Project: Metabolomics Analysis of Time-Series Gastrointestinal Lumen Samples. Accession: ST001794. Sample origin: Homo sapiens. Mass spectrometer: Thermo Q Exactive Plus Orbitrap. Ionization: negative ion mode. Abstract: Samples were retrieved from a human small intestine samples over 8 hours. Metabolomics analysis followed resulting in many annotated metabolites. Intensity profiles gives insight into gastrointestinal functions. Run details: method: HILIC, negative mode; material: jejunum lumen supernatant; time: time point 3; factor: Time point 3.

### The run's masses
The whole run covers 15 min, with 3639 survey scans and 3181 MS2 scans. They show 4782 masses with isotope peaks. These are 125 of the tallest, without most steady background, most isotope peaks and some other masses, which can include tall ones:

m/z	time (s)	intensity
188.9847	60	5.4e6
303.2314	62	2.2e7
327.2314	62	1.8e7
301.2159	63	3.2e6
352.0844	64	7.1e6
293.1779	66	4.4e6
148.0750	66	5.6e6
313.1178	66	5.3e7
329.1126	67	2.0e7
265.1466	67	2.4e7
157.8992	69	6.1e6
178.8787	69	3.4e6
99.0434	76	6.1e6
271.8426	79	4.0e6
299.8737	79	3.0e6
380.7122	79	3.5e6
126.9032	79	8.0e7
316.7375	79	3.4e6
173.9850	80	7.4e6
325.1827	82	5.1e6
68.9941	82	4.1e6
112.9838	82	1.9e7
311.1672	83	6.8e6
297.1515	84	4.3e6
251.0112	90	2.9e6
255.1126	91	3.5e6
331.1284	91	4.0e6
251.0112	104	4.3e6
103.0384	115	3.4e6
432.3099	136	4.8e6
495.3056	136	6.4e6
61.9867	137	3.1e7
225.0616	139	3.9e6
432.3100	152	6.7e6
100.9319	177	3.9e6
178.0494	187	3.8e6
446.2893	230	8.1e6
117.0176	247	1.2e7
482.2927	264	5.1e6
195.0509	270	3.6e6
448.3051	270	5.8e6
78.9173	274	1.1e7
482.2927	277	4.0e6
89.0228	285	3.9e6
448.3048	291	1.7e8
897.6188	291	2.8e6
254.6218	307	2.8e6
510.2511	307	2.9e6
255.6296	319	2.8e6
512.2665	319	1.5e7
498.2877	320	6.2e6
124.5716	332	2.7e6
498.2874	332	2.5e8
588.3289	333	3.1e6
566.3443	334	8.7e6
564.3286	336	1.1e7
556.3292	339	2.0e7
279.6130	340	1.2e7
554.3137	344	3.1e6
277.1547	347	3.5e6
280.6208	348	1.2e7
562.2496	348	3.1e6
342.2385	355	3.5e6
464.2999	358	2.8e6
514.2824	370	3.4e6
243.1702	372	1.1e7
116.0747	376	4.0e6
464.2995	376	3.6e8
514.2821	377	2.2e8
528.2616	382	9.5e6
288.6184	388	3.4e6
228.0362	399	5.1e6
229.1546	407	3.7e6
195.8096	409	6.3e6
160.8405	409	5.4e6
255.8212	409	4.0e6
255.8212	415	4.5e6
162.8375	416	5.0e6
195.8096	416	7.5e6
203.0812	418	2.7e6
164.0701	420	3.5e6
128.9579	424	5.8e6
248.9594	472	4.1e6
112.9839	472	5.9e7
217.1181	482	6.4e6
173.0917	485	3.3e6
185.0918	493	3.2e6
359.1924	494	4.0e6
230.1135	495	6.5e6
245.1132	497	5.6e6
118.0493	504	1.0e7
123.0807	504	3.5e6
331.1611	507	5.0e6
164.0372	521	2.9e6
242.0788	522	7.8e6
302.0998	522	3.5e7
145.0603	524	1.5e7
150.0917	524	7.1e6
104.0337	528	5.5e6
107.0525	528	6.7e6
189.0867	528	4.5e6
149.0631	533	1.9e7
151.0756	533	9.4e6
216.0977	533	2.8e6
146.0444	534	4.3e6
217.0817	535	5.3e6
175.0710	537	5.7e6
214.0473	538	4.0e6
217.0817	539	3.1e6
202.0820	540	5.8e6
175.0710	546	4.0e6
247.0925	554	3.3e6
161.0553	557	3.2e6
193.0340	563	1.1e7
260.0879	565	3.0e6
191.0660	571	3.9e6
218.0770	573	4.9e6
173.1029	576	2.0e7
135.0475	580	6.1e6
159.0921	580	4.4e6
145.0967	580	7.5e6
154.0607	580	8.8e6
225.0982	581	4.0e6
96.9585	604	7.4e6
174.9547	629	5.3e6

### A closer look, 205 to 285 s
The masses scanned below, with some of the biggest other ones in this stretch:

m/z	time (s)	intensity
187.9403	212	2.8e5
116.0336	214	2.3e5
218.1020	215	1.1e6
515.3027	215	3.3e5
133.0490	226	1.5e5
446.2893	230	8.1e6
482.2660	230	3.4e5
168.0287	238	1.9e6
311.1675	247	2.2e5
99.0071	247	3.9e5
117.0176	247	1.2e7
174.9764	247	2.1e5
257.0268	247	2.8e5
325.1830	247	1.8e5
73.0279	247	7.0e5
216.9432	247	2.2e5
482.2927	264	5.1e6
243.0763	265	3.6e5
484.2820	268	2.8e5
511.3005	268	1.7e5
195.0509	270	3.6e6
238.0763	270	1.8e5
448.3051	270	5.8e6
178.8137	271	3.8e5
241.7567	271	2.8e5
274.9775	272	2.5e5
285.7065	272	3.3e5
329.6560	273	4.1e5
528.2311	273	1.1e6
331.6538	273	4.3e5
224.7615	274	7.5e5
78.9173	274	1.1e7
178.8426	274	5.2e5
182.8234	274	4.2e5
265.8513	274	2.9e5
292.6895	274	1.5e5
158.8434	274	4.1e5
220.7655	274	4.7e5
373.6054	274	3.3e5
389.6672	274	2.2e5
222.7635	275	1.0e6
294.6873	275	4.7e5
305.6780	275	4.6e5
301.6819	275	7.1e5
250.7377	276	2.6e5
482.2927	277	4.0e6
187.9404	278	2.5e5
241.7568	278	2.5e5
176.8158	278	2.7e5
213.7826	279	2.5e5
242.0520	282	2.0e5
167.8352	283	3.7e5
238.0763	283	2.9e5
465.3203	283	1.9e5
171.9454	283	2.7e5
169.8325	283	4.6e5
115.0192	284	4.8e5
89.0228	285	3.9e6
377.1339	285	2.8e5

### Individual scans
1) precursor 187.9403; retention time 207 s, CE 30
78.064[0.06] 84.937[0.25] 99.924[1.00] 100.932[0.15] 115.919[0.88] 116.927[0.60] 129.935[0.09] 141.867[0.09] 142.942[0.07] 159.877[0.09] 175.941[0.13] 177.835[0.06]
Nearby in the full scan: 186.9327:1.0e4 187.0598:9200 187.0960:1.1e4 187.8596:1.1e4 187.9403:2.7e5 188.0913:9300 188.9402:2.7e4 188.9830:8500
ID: Reads as inorganic or metal-containing ion.

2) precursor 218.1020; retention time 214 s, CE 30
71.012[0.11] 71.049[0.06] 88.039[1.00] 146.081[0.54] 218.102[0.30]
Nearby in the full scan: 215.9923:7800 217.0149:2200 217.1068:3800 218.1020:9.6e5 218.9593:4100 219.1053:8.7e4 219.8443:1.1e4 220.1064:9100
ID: C9H17NO5, seen as [M-H]-. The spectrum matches pantothenic acid, CC(C)(CO)C(O)C(=O)NCCC(=O)O (MSI level 2).
Peak assignments: 218.102 = precursor | 146.081 = C6H12NO3- from *NC(=O)C(O)C(C)(C)CO | 88.039 = C3H6NO2- loss of C6H10O3 | 71.049 = C4H7O- from *C(C)(C)CO | 71.012 = C3H3O2- loss of C6H13NO3

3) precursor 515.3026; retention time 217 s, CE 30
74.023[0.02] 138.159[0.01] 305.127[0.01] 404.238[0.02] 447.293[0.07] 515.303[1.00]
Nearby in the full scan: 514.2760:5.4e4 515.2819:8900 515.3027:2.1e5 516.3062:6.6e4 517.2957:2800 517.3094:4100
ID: Ion formula C27H47O7S-; adduct and structure open. This scan alone may not settle the call.

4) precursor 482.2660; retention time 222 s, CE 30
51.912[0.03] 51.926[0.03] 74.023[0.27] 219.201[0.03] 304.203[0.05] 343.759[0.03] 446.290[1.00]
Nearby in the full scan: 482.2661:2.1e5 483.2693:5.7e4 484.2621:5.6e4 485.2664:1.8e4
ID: Ion formula probably C26H41ClNO5-.
Peak assignments: 446.290 = C26H40NO5- loss of HCl | 304.203 = C16H31ClNO2- loss of C10H10O3 | 74.023 = C2H4NO2-
Chance of each structure for C26H41NO5 [M+Cl]-: 7-oxo-glycolithocholate, CC(CCC(=O)NCC(=O)O)C1CCC2C3C(=O)CC4CC(O)CCC4(C)C3CCC12C (0.15) | CC(CCC(=O)NCC(=O)O)C1CCC2C3CCC4CC(=O)CCC4(C)C3CC(O)C12C (in silico) (0.03) | other (0.82)

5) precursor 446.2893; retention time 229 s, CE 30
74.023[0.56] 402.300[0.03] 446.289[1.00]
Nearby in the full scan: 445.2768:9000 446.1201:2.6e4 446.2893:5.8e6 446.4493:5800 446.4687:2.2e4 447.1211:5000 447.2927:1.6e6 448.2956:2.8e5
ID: Ion formula probably C26H40NO5-.
Peak assignments: 446.289 = precursor | 402.300 = C25H40NO3- loss of CO2 | 74.023 = C2H4NO2-
Chance of each structure for C26H41NO5 [M-H]-: 7-oxo-glycolithocholate, CC(CCC(=O)NCC(=O)O)C1CCC2C3C(=O)CC4CC(O)CCC4(C)C3CCC12C (0.21) | CC(CCC(=O)NCC(=O)O)C1CCC2C3CCC4CC(=O)CCC4(C)C3CC(O)C12C (in silico) (0.04) | other (0.75)

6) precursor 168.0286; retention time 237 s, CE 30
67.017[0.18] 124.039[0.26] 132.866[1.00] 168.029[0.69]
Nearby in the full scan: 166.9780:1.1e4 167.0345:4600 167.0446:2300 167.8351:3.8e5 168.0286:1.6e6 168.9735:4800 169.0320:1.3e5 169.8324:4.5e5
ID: Ion formula C7H6NO4-; adduct and structure open.

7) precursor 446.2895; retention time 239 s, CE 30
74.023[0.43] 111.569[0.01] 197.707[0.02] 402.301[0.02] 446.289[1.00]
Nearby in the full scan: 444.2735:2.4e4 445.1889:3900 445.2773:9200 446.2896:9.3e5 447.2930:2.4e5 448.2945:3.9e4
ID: Ion formula probably C26H40NO5-.
Peak assignments: 446.289 = precursor | 74.023 = C2H4NO2-
Chance of each structure for C26H41NO5 [M-H]-: 7-oxo-glycolithocholate, CC(CCC(=O)NCC(=O)O)C1CCC2C3C(=O)CC4CC(O)CCC4(C)C3CCC12C (0.21) | CC(CCC(=O)NCC(=O)O)C1CCC2C3CCC4CC(=O)CCC4(C)C3CC(O)C12C (in silico) (0.04) | other (0.75)

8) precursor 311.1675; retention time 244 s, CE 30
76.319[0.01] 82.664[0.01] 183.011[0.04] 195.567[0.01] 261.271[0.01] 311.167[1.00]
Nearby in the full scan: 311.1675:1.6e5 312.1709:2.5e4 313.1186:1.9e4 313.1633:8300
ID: Ion formula probably C17H27O3S-. This scan alone may not settle the call.

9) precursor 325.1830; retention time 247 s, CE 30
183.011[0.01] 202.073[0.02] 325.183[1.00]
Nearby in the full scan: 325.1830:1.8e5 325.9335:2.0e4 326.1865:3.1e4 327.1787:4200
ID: Ion formula probably C18H29O3S-.

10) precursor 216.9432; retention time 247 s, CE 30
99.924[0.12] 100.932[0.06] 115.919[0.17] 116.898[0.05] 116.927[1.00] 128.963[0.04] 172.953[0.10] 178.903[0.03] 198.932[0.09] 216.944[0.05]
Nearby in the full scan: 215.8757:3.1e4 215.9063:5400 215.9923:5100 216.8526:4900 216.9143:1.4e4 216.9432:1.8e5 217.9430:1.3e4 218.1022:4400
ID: Reads as inorganic or metal-containing ion.

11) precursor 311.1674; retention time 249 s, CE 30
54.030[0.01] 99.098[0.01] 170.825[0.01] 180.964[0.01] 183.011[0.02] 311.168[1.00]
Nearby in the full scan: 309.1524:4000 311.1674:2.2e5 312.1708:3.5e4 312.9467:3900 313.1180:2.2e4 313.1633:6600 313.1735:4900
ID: [M-H]- of C17H28O3S; probably C11-LAS, CCCCCCC(CCCC)c1ccc(S(=O)(=O)O)cc1 or a near isomer.

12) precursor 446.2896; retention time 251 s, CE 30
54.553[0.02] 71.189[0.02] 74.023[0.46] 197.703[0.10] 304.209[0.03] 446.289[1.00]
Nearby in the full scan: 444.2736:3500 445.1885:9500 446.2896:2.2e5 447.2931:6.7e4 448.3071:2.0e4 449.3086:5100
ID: Ion C26H40NO5-, likely [M-H]- of C26H41NO5; structure open. This scan alone may not settle the call.
Peak assignments: 446.289 = precursor | 304.209 = C15H30NO5- loss of C11H10 | 74.023 = C2H4NO2-

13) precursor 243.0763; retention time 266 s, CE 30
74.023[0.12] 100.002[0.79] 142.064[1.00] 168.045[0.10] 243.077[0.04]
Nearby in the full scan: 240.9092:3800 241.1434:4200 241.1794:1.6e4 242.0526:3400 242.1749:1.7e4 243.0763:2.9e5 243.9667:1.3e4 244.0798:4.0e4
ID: Ion formula C13H11N2O3-; adduct and structure open.
Peak assignments: 243.077 = precursor | 168.045 = C11H6NO- loss of C2H5NO2 | 142.064 = C10H8N- loss of C3H3NO3 | 100.002 = C3H2NO3- loss of C10H9N | 74.023 = C2H4NO2- loss of C11H7NO

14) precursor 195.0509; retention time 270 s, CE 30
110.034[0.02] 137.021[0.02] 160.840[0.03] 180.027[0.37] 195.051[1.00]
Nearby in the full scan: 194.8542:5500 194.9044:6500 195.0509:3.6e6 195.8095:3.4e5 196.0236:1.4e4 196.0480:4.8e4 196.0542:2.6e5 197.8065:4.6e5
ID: [M-H]- of C7H8N4O3; best candidate, uncertain: 1,7-dimethyluric acid, Cn1c(=O)[nH]c2[nH]c(=O)n(C)c2c1=O.
Peak assignments: 195.051 = precursor | 180.027 = C6H4N4O3-• | 110.034 = C4H4N3O- loss of C3H3NO2
Chance of each structure for C7H8N4O3 [M-H]-: 1,7-dimethyluric acid, Cn1c(=O)[nH]c2[nH]c(=O)n(C)c2c1=O (0.58) | 6,8-dihydroxy-3,7-dimethylpurin-2-one, Cn1c(=O)[nH]c(=O)c2c1[nH]c(=O)n2C (0.07) | 1,3-dimethyluric acid, Cn1c(=O)c2[nH]c(=O)[nH]c2n(C)c1=O (0.05) | other (0.30)

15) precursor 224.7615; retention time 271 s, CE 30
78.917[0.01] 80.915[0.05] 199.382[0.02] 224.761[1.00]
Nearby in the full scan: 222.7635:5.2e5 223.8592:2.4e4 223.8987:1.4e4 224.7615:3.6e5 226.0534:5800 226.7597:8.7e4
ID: Reads as inorganic or metal-containing ion. This scan alone may not settle the call.

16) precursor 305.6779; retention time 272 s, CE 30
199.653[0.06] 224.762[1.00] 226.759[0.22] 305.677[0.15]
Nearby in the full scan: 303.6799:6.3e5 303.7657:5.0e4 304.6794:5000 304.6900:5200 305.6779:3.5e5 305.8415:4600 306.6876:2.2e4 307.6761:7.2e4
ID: Reads as inorganic or metal-containing ion. This scan alone may not settle the call.

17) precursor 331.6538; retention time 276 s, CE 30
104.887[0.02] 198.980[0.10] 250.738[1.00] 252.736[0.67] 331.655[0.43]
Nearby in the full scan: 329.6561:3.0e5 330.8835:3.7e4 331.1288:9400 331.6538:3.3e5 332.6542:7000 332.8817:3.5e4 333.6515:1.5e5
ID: Reads as inorganic or metal-containing ion.

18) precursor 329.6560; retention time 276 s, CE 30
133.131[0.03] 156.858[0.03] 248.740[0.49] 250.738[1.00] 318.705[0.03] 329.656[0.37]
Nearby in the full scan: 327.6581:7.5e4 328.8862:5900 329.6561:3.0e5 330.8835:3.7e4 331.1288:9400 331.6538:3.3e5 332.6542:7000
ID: Reads as inorganic or metal-containing ion.

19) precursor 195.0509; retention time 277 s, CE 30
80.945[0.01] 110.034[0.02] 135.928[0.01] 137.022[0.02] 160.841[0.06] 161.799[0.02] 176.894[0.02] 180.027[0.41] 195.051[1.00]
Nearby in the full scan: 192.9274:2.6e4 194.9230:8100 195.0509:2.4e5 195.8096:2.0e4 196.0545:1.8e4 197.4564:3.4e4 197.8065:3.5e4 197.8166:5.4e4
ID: [M-H]- of C7H8N4O3; best candidate, uncertain: 1,7-dimethyluric acid, Cn1c(=O)[nH]c2[nH]c(=O)n(C)c2c1=O.
Peak assignments: 195.051 = precursor | 180.027 = C6H4N4O3-• | 110.034 = C4H4N3O- loss of C3H3NO2
Chance of each structure for C7H8N4O3 [M-H]-: 1,7-dimethyluric acid, Cn1c(=O)[nH]c2[nH]c(=O)n(C)c2c1=O (0.57) | 6,8-dihydroxy-3,7-dimethylpurin-2-one, Cn1c(=O)[nH]c(=O)c2c1[nH]c(=O)n2C (0.07) | 1,3-dimethyluric acid, Cn1c(=O)c2[nH]c(=O)[nH]c2n(C)c1=O (0.05) | other (0.31)

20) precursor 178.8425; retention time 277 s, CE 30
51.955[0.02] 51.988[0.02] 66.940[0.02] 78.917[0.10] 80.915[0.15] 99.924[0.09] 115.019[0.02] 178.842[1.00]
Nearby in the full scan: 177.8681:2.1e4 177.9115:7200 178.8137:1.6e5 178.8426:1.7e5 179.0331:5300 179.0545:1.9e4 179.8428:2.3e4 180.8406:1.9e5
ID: Reads as inorganic or metal-containing ion. The spectrum may be mixed.

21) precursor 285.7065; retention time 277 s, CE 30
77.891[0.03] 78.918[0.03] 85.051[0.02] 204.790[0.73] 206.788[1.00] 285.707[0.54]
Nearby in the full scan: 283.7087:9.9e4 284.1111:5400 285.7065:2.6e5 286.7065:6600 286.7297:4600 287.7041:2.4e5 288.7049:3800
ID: Reads as inorganic or metal-containing ion.

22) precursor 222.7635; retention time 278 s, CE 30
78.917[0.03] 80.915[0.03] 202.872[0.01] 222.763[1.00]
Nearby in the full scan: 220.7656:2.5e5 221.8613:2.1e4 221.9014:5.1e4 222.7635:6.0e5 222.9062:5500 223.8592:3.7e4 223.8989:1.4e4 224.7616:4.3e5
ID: Reads as inorganic or metal-containing ion. This scan alone may not settle the call.

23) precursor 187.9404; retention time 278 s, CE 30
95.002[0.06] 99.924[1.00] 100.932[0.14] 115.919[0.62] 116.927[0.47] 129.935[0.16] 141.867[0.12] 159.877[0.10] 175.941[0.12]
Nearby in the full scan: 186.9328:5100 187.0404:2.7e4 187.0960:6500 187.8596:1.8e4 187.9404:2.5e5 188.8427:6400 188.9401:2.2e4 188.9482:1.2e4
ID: Reads as inorganic or metal-containing ion.

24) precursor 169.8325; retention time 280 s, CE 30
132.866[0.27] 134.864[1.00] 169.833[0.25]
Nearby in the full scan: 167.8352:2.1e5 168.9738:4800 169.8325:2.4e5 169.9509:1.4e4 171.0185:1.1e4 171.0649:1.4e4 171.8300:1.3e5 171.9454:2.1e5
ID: Reads as inorganic or metal-containing ion.

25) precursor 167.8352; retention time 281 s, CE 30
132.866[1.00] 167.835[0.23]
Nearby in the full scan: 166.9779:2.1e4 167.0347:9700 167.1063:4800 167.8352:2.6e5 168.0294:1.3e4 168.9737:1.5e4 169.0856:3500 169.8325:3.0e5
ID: Reads as inorganic or metal-containing ion.

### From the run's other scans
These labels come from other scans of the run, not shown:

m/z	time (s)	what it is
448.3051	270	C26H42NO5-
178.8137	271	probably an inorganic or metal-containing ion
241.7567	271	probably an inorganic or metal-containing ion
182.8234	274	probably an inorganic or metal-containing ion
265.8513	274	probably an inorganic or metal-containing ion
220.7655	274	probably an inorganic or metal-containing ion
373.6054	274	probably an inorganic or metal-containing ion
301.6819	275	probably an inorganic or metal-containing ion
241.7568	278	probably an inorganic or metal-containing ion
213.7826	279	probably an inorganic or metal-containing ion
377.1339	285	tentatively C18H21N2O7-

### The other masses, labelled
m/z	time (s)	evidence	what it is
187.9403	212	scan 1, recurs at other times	probably an inorganic or metal-containing ion (perhaps background, or a peak's tail)
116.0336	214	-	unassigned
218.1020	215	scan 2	putatively pantothenic acid, C9H17NO5 [M-H]-
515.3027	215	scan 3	probably C27H47O7S-
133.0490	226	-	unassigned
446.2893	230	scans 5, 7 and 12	probably C26H41NO5 [M-H]-
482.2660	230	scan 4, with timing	probably [M+Cl]- of the molecule that gives 446.2893 (C26H41NO5)
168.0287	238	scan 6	probably C7H6NO4-
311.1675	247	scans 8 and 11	likely C11-LAS or an isomer, C17H28O3S [M-H]-, usually a lab contaminant
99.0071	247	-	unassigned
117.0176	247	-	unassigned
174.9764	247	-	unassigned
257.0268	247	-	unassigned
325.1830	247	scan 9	tentatively C18H29O3S-
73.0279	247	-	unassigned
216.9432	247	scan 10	probably an inorganic or metal-containing ion
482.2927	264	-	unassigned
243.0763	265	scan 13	C13H11N2O3-
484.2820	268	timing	probably [M+Cl]- of the molecule that gives 448.3051 (C26H43NO5)
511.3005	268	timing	probably [M+NO3]- of the molecule that gives 448.3051 (C26H43NO5)
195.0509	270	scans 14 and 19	tentatively 1,7-dimethyluric acid, C7H8N4O3 [M-H]-
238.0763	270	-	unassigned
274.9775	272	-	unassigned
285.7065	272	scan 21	probably an inorganic or metal-containing ion
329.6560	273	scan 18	probably an inorganic or metal-containing ion
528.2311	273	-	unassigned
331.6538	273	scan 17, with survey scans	probably an isotope peak of 329.6560
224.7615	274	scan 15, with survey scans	probably an isotope peak of 222.7635
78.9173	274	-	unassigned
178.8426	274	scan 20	probably an inorganic or metal-containing ion
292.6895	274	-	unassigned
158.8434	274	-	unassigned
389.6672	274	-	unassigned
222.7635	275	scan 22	probably an inorganic or metal-containing ion
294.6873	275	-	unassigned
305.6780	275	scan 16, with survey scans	probably an isotope peak of 303.6799
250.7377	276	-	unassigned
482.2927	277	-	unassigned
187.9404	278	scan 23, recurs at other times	probably an inorganic or metal-containing ion (perhaps background, or a peak's tail)
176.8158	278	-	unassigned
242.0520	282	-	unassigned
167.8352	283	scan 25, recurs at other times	probably an inorganic or metal-containing ion (perhaps background, or a peak's tail)
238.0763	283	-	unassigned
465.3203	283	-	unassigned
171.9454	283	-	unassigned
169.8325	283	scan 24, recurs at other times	probably an inorganic or metal-containing ion (perhaps background, or a peak's tail)
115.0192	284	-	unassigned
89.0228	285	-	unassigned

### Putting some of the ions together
- At 230 s, 2 masses probably come from one molecule, C26H41NO5: 446.2893 [M-H]- and 482.2660 [M+Cl]-.
- At 270 s, 3 masses probably come from one molecule, C26H43NO5: 448.3051 [M-H]-, 484.2820 [M+Cl]- and 511.3005 [M+NO3]-.